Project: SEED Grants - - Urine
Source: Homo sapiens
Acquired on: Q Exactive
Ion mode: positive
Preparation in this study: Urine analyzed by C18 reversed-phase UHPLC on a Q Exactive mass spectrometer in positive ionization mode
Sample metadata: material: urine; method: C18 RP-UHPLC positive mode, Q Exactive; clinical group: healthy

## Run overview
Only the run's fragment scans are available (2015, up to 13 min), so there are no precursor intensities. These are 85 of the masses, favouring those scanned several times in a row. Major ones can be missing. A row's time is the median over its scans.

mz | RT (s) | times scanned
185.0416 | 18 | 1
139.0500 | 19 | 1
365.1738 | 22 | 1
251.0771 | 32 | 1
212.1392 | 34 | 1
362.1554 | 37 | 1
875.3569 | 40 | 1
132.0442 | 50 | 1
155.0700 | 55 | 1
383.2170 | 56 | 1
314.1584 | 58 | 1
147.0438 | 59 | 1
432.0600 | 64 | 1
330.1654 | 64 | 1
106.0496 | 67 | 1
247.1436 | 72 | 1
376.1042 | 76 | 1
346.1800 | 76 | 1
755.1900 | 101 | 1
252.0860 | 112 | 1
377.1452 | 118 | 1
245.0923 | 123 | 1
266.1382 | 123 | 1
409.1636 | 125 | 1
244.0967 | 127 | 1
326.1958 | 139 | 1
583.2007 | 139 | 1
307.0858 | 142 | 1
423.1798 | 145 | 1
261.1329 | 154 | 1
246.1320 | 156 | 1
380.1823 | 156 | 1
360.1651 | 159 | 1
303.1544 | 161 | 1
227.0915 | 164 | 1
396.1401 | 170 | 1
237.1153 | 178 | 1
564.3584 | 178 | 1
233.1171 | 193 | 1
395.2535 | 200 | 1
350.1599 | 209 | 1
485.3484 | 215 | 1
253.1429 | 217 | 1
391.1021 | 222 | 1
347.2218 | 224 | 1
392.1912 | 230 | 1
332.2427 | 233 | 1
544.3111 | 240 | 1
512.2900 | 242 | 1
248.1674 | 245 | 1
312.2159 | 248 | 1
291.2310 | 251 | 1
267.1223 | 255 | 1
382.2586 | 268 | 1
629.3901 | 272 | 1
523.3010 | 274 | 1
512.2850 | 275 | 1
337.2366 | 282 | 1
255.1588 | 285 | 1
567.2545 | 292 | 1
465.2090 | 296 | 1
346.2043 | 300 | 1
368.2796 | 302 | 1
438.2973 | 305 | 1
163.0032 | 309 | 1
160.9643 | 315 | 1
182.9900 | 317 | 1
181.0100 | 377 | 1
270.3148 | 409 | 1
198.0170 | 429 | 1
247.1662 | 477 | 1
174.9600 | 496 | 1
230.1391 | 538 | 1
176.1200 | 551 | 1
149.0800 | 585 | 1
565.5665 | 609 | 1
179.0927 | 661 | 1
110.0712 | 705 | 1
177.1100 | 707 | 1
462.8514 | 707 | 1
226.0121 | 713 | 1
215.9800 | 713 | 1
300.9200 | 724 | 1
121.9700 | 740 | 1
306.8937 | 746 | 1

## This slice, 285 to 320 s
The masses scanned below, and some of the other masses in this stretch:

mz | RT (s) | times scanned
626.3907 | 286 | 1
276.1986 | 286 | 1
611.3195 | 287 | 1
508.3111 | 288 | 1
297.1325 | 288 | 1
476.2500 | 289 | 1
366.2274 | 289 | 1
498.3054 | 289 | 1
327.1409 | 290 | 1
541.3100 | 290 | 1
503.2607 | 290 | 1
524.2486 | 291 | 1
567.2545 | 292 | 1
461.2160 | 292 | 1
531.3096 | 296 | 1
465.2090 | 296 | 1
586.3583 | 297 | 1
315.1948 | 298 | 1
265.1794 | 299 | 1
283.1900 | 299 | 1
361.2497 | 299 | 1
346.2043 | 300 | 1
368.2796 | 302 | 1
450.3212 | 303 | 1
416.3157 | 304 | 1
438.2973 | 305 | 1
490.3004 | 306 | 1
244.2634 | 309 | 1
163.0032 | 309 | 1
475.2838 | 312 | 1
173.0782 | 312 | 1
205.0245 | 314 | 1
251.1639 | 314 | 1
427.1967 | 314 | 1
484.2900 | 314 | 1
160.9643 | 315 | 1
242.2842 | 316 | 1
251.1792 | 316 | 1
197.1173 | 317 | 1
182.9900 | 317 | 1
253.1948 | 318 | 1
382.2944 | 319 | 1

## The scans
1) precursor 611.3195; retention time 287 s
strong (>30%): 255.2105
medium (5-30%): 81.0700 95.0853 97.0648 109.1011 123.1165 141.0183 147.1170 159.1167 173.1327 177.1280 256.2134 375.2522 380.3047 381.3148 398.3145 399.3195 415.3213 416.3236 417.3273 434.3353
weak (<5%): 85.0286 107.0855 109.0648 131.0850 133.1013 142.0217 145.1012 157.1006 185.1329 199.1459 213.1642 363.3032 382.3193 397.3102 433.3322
Small ions: 173.1327 C13H17+, 159.1167 C12H15+, 147.1170 C11H15+, 123.1165 C9H15+, 109.1011 C8H13+, 97.0648 C6H9O+, 95.0853 C7H11+, 81.0700 C6H9+. No confident formula. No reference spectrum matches.

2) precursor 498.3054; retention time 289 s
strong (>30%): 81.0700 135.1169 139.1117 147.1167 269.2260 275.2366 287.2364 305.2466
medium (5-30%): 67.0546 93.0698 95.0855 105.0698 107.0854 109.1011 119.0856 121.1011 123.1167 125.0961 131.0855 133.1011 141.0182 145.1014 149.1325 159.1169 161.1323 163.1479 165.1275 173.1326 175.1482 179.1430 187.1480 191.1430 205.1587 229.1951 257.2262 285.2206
C26H44NO8+; most likely C26H40O8 as [M+NH4]+. No structure assigned.
Fragment ions: m/z 67.0546 C5H7+ | m/z 81.0700 C6H9+ | m/z 93.0698 C7H9+ | m/z 95.0855 C7H11+ | m/z 105.0698 C8H9+ | m/z 107.0854 C8H11+ | m/z 109.1011 C8H13+ | m/z 119.0856 C9H11+ | m/z 121.1011 C9H13+ | m/z 123.1167 C9H15+ | m/z 125.0961 C8H13O+ | m/z 131.0855 C10H11+ | m/z 133.1011 C10H13+ | m/z 135.1169 C10H15+ | m/z 139.1117 C9H15O+ | m/z 141.0182 C6H5O4+ | m/z 145.1014 C11H13+ | m/z 147.1167 C11H15+ | m/z 149.1325 C11H17+ | m/z 159.1169 C12H15+ | m/z 161.1323 C12H17+ | m/z 163.1479 C12H19+ | m/z 165.1275 C11H17O+ | m/z 173.1326 C13H17+ | m/z 175.1482 C13H19+ | m/z 179.1430 C12H19O+ | m/z 187.1480 C14H19+ | m/z 191.1430 C13H19O+ | m/z 205.1587 C14H21O+ | m/z 229.1951 C17H25+ | m/z 257.2262 C19H29+ | m/z 269.2260 C20H29+ | m/z 275.2366 C19H31O+ | m/z 285.2206 C20H29O+ | m/z 287.2364 C20H31O+ | m/z 305.2466 C20H33O2+

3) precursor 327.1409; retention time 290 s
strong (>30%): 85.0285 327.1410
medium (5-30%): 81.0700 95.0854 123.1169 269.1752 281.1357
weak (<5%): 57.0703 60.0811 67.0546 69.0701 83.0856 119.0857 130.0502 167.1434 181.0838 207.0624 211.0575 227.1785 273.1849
C14H24NaO7+; most likely C14H24O7 as [M+Na]+. No structure assigned.
Fragment ions: m/z 57.0703 C4H9+ | m/z 67.0546 C5H7+ | m/z 69.0701 C5H9+ | m/z 81.0700 C6H9+ | m/z 83.0856 C6H11+ | m/z 85.0285 C4H5O2+ | m/z 95.0854 C7H11+ | m/z 119.0857 C9H11+ | m/z 123.1169 C9H15+ | m/z 167.1434 C11H19O+ | m/z 181.0838 C8H14NaO3+ | m/z 207.0624 C9H12NaO4+ | m/z 211.0575 C8H12NaO5+ | m/z 281.1357 C13H22NaO5+ (loss of CH2O2) | m/z 327.1410 precursor
Possible structures for C14H24O7 [M+Na]+ (probability): 1,3-Dibutyl citrate, CCCCOC(=O)CC(O)(CC(=O)OCCCC)C(=O)O (14%) | CC(C)COC(=O)CC(O)(CC(=O)OCC(C)C)C(=O)O (4%) | other (82%)

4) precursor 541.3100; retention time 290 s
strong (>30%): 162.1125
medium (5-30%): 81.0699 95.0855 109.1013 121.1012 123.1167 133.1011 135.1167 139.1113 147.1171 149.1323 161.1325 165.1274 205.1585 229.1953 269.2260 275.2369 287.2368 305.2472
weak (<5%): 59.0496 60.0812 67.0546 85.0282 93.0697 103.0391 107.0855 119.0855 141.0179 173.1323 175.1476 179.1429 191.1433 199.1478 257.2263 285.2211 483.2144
Small ions: 165.1274 C11H17O+, 162.1125 C7H16NO3+, 161.1325 C12H17+, 149.1323 C11H17+, 147.1171 C11H15+, 135.1167 C10H15+, 133.1011 C10H13+, 123.1167 C9H15+, 121.1012 C9H13+, 109.1013 C8H13+, 95.0855 C7H11+, 81.0699 C6H9+. Formula candidates: C27H45N2O9+ 0.18. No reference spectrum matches.

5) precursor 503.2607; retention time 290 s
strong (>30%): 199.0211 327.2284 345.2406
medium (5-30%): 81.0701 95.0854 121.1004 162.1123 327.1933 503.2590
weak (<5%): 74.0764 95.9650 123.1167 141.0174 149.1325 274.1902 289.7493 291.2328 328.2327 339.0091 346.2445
Comes out with scan 2, and the two masses fit one molecule, C26H40O8, as [M+NH4]+ there and [M+Na]+ here. So this ion is probably C26H40NaO8+.
Fragment ions: m/z 81.0701 C6H9+ | m/z 95.0854 C7H11+ | m/z 121.1004 C9H13+ | m/z 123.1167 C9H15+ | m/z 141.0174 C6H5O4+ | m/z 199.0211 C6H8NaO6+ | m/z 327.1933 C19H28NaO3+ | m/z 327.2284 C20H32NaO2+ | m/z 503.2590 precursor

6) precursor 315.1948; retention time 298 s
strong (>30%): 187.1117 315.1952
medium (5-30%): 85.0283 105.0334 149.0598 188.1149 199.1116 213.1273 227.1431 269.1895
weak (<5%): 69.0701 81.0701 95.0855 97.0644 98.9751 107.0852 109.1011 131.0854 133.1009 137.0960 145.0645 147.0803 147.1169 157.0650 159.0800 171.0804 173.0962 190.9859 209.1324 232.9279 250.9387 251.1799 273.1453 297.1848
Level 3: C20H26O3 | [M+H]+ | 1,4a-dimethyl-9-oxo-7-propan-2-yl-3,4,10,10a-tetrahydro-2H-phenanthrene-1-carboxylic acid or isomer | CC(C)c1ccc2c(c1)C(=O)CC1C(C)(C(=O)O)CCCC21C.
Fragment ions: m/z 131.0854 C10H11+ | m/z 145.0645 C10H9O+ | m/z 147.0803 C10H11O+ | m/z 171.0804 C12H11O+ | m/z 173.0962 C12H13O+ | m/z 187.1117 C13H15O+ | m/z 199.1116 C14H15O+ | m/z 209.1324 C16H17+ | m/z 213.1273 C15H17O+ | m/z 227.1431 C16H19O+ (loss of C4H8O2) | m/z 251.1799 C19H23+ (loss of CH2O2 + H2O) | m/z 269.1895 C19H25O+ (loss of CH2O2) | m/z 315.1952 precursor

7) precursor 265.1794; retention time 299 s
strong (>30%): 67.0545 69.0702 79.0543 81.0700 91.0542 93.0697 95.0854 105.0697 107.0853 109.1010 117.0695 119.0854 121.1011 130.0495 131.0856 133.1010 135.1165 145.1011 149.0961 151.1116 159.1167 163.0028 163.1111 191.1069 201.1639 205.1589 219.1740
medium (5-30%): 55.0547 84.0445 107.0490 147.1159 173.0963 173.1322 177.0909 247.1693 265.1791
The ion is C16H25O3+.
Fragment ions: m/z 55.0547 C4H7+ | m/z 67.0545 C5H7+ | m/z 69.0702 C5H9+ | m/z 79.0543 C6H7+ | m/z 81.0700 C6H9+ | m/z 91.0542 C7H7+ | m/z 93.0697 C7H9+ | m/z 95.0854 C7H11+ | m/z 105.0697 C8H9+ | m/z 107.0490 C7H7O+ | m/z 107.0853 C8H11+ | m/z 109.1010 C8H13+ | m/z 117.0695 C9H9+ | m/z 119.0854 C9H11+ | m/z 121.1011 C9H13+ | m/z 131.0856 C10H11+ | m/z 133.1010 C10H13+ | m/z 135.1165 C10H15+ | m/z 145.1011 C11H13+ | m/z 147.1159 C11H15+ | m/z 149.0961 C10H13O+ | m/z 151.1116 C10H15O+ | m/z 159.1167 C12H15+ | m/z 163.1111 C11H15O+ | m/z 173.1322 C13H17+ (loss of C3H8O3) | m/z 177.0909 C11H13O2+ (loss of C5H12O) | m/z 191.1069 C12H15O2+ (loss of C4H10O) | m/z 201.1639 C15H21+ (loss of CH2O2 + H2O) | m/z 205.1589 C14H21O+ (loss of C2H4O2) | m/z 219.1740 C15H23O+ (loss of CH2O2) | m/z 247.1693 C16H23O2+ (loss of H2O) | m/z 265.1791 precursor

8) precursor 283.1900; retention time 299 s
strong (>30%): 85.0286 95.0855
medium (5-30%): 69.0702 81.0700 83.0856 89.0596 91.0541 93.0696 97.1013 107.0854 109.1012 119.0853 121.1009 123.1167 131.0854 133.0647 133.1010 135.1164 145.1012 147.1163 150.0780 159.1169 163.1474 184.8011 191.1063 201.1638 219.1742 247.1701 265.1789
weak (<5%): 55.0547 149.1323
The ion is C16H27O4+. Another ion of the same compound would help confirm this.
Fragment ions: m/z 55.0547 C4H7+ | m/z 69.0702 C5H9+ | m/z 81.0700 C6H9+ | m/z 83.0856 C6H11+ | m/z 85.0286 C4H5O2+ | m/z 91.0541 C7H7+ | m/z 93.0696 C7H9+ | m/z 95.0855 C7H11+ | m/z 97.1013 C7H13+ | m/z 107.0854 C8H11+ | m/z 109.1012 C8H13+ | m/z 119.0853 C9H11+ | m/z 121.1009 C9H13+ | m/z 123.1167 C9H15+ | m/z 131.0854 C10H11+ | m/z 133.0647 C9H9O+ | m/z 133.1010 C10H13+ | m/z 135.1164 C10H15+ | m/z 145.1012 C11H13+ | m/z 147.1163 C11H15+ | m/z 149.1323 C11H17+ | m/z 163.1474 C12H19+ | m/z 201.1638 C15H21+ | m/z 219.1742 C15H23O+ (loss of CH2O2 + H2O) | m/z 247.1701 C16H23O2+ (loss of 2 H2O) | m/z 265.1789 C16H25O3+ (loss of H2O)

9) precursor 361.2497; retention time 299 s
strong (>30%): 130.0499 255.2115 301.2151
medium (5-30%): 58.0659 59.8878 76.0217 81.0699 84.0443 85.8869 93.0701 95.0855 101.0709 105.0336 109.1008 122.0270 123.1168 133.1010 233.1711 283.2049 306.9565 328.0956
Small ions: 133.1010 C10H13+, 130.0499 C5H8NO3+, 123.1168 C9H15+, 109.1008 C8H13+, 101.0709 C4H9N2O+, 95.0855 C7H11+, 93.0701 C7H9+, 84.0443 C4H6NO+, 81.0699 C6H9+. Formula candidates: C21H33N2O3+ 0.09. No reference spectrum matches.

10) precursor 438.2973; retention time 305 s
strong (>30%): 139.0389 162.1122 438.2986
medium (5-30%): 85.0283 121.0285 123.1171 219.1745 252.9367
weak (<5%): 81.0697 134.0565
The ion is C26H41NNaO3+. Another ion of the same compound would help confirm this.
Fragment ions: m/z 81.0697 C6H9+ | m/z 85.0283 C4H5O2+ | m/z 121.0285 C7H5O2+ | m/z 123.1171 C9H15+ | m/z 139.0389 C7H7O3+ | m/z 162.1122 C7H16NO3+ | m/z 219.1745 C15H23O+ | m/z 438.2986 precursor

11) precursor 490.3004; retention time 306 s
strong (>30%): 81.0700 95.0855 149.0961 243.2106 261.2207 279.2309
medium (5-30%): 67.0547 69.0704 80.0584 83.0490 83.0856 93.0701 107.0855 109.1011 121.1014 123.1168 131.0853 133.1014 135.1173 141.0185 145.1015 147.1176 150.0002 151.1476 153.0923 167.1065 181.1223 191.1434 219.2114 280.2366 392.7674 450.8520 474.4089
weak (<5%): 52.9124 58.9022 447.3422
C24H44NO9+; most likely C24H40O9 as [M+NH4]+. No structure assigned.
Fragment ions: m/z 67.0547 C5H7+ | m/z 69.0704 C5H9+ | m/z 81.0700 C6H9+ | m/z 83.0490 C5H7O+ | m/z 83.0856 C6H11+ | m/z 93.0701 C7H9+ | m/z 95.0855 C7H11+ | m/z 107.0855 C8H11+ | m/z 109.1011 C8H13+ | m/z 121.1014 C9H13+ | m/z 123.1168 C9H15+ | m/z 131.0853 C10H11+ | m/z 133.1014 C10H13+ | m/z 135.1173 C10H15+ | m/z 141.0185 C6H5O4+ | m/z 145.1015 C11H13+ | m/z 147.1176 C11H15+ | m/z 149.0961 C10H13O+ | m/z 151.1476 C11H19+ | m/z 167.1065 C10H15O2+ | m/z 181.1223 C11H17O2+ | m/z 191.1434 C13H19O+ | m/z 219.2114 C16H27+ | m/z 243.2106 C18H27+ | m/z 261.2207 C18H29O+ | m/z 279.2309 C18H31O2+

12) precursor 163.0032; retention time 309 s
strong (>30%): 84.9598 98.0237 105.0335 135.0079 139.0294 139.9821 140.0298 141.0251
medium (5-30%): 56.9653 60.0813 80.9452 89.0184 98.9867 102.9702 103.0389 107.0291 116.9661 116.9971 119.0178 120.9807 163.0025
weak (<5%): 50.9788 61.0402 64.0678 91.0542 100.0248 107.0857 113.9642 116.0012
Precursor loses CO to 135.0079, CH2O2 to 116.9971. Small ions: 98.0237 C4H4NO2+. No confident formula. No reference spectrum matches.

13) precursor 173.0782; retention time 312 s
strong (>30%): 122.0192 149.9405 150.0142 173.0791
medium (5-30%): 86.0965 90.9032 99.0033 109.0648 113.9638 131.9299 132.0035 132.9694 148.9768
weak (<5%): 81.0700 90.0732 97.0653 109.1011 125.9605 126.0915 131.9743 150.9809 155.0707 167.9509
Best ion formula, uncertain: C6H14NaO4+. This spectrum alone may not be enough to confirm it. Some main peaks are unassigned, so the spectrum may be mixed.

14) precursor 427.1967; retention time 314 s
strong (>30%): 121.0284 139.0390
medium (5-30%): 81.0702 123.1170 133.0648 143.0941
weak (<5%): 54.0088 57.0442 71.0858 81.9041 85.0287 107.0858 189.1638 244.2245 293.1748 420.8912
Best ion formula, uncertain: C21H31O9+.
Fragment ions: m/z 71.0858 C5H11+ | m/z 81.0702 C6H9+ | m/z 107.0858 C8H11+ | m/z 121.0284 C7H5O2+ | m/z 123.1170 C9H15+ | m/z 133.0648 C9H9O+ | m/z 139.0390 C7H7O3+ | m/z 189.1638 C14H21+
Possible structures for C21H30O9 [M+H]+ (probability): CCCCCCCCOC(=O)c1ccc(OC2OC(C(=O)O)C(O)C(O)C2O)cc1 (in silico) (10%) | other (90%)

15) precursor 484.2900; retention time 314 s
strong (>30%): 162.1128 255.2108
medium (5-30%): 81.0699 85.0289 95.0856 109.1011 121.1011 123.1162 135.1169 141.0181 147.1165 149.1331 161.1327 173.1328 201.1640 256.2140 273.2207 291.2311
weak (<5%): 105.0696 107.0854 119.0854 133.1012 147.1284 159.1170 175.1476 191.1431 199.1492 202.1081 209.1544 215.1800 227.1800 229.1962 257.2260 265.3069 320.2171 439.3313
The ion is C25H42NO8+.
Fragment ions: m/z 81.0699 C6H9+ | m/z 85.0289 C4H5O2+ | m/z 95.0856 C7H11+ | m/z 105.0696 C8H9+ | m/z 107.0854 C8H11+ | m/z 109.1011 C8H13+ | m/z 119.0854 C9H11+ | m/z 121.1011 C9H13+ | m/z 123.1162 C9H15+ | m/z 135.1169 C10H15+ | m/z 141.0181 C6H5O4+ | m/z 147.1165 C11H15+ | m/z 149.1331 C11H17+ | m/z 161.1327 C12H17+ | m/z 162.1128 C7H16NO3+ | m/z 173.1328 C13H17+ | m/z 175.1476 C13H19+ | m/z 191.1431 C13H19O+ | m/z 201.1640 C15H21+ | m/z 227.1800 C17H23+ | m/z 255.2108 C19H27+ | m/z 273.2207 C19H29O+ | m/z 291.2311 C19H31O2+

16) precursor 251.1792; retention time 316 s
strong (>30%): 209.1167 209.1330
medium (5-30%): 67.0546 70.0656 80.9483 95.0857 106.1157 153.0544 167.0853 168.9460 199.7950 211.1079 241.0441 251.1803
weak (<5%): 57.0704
Precursor loses C3H6 to 209.1330. Small ions: 95.0857 C7H11+, 67.0546 C5H7+. No confident formula. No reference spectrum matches.

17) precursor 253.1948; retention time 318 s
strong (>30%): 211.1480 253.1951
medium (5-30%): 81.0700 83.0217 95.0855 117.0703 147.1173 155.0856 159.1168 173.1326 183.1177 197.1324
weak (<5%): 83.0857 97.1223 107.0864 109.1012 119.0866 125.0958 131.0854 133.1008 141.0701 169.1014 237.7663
The ion is C19H25+.
Fragment ions: m/z 81.0700 C6H9+ | m/z 83.0857 C6H11+ | m/z 95.0855 C7H11+ | m/z 109.1012 C8H13+ | m/z 117.0703 C9H9+ | m/z 131.0854 C10H11+ | m/z 133.1008 C10H13+ | m/z 141.0701 C11H9+ | m/z 147.1173 C11H15+ | m/z 155.0856 C12H11+ (loss of C7H14) | m/z 159.1168 C12H15+ (loss of C7H10) | m/z 173.1326 C13H17+ (loss of C6H8) | m/z 183.1177 C14H15+ (loss of C5H10) | m/z 197.1324 C15H17+ (loss of C4H8) | m/z 211.1480 C16H19+ (loss of C3H6) | m/z 253.1951 precursor

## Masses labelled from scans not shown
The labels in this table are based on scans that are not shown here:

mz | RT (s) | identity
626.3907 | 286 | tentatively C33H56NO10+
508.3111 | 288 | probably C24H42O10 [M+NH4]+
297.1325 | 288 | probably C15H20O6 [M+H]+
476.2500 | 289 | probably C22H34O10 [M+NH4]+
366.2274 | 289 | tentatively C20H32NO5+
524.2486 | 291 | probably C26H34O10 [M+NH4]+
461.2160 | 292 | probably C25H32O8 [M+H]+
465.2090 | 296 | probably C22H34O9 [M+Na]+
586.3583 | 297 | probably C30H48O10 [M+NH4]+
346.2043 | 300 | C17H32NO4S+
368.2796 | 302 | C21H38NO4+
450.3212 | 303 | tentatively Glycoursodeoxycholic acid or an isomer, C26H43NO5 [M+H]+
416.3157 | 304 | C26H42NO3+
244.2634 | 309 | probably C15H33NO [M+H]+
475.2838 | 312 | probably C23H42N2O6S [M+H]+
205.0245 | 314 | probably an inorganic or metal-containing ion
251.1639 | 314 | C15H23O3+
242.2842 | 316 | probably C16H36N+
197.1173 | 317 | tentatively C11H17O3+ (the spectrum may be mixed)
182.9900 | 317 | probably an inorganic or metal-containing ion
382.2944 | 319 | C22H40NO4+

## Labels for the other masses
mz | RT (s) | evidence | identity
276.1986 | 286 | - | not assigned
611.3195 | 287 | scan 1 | not assigned
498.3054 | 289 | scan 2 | probably C26H40O8 [M+NH4]+
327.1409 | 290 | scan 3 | probably C14H24O7 [M+Na]+
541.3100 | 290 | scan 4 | not assigned
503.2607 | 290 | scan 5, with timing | probably [M+Na]+ of the molecule that gives 498.3054 (C26H40O8)
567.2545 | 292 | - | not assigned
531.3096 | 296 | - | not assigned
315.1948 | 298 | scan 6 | tentatively 1,4a-dimethyl-9-oxo-7-propan-2-yl-3,4,10,10a-tetrahydro-2H-phenanthrene-1-carboxylic acid or an isomer, C20H26O3 [M+H]+
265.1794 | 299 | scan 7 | C16H25O3+
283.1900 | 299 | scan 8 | probably C16H27O4+
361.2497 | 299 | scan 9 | not assigned
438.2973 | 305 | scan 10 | probably C26H41NNaO3+
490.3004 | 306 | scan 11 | probably C24H40O9 [M+NH4]+
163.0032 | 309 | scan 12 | not assigned
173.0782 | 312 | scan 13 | tentatively C6H14NaO4+ (the spectrum may be mixed)
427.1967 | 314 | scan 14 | tentatively C21H31O9+
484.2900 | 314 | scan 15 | C25H42NO8+
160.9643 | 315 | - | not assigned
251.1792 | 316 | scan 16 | not assigned
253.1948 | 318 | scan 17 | C19H25+

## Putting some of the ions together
- At 289 s, 2 masses probably come from one molecule, C26H40O8: 498.3054 [M+NH4]+ and 503.2607 [M+Na]+.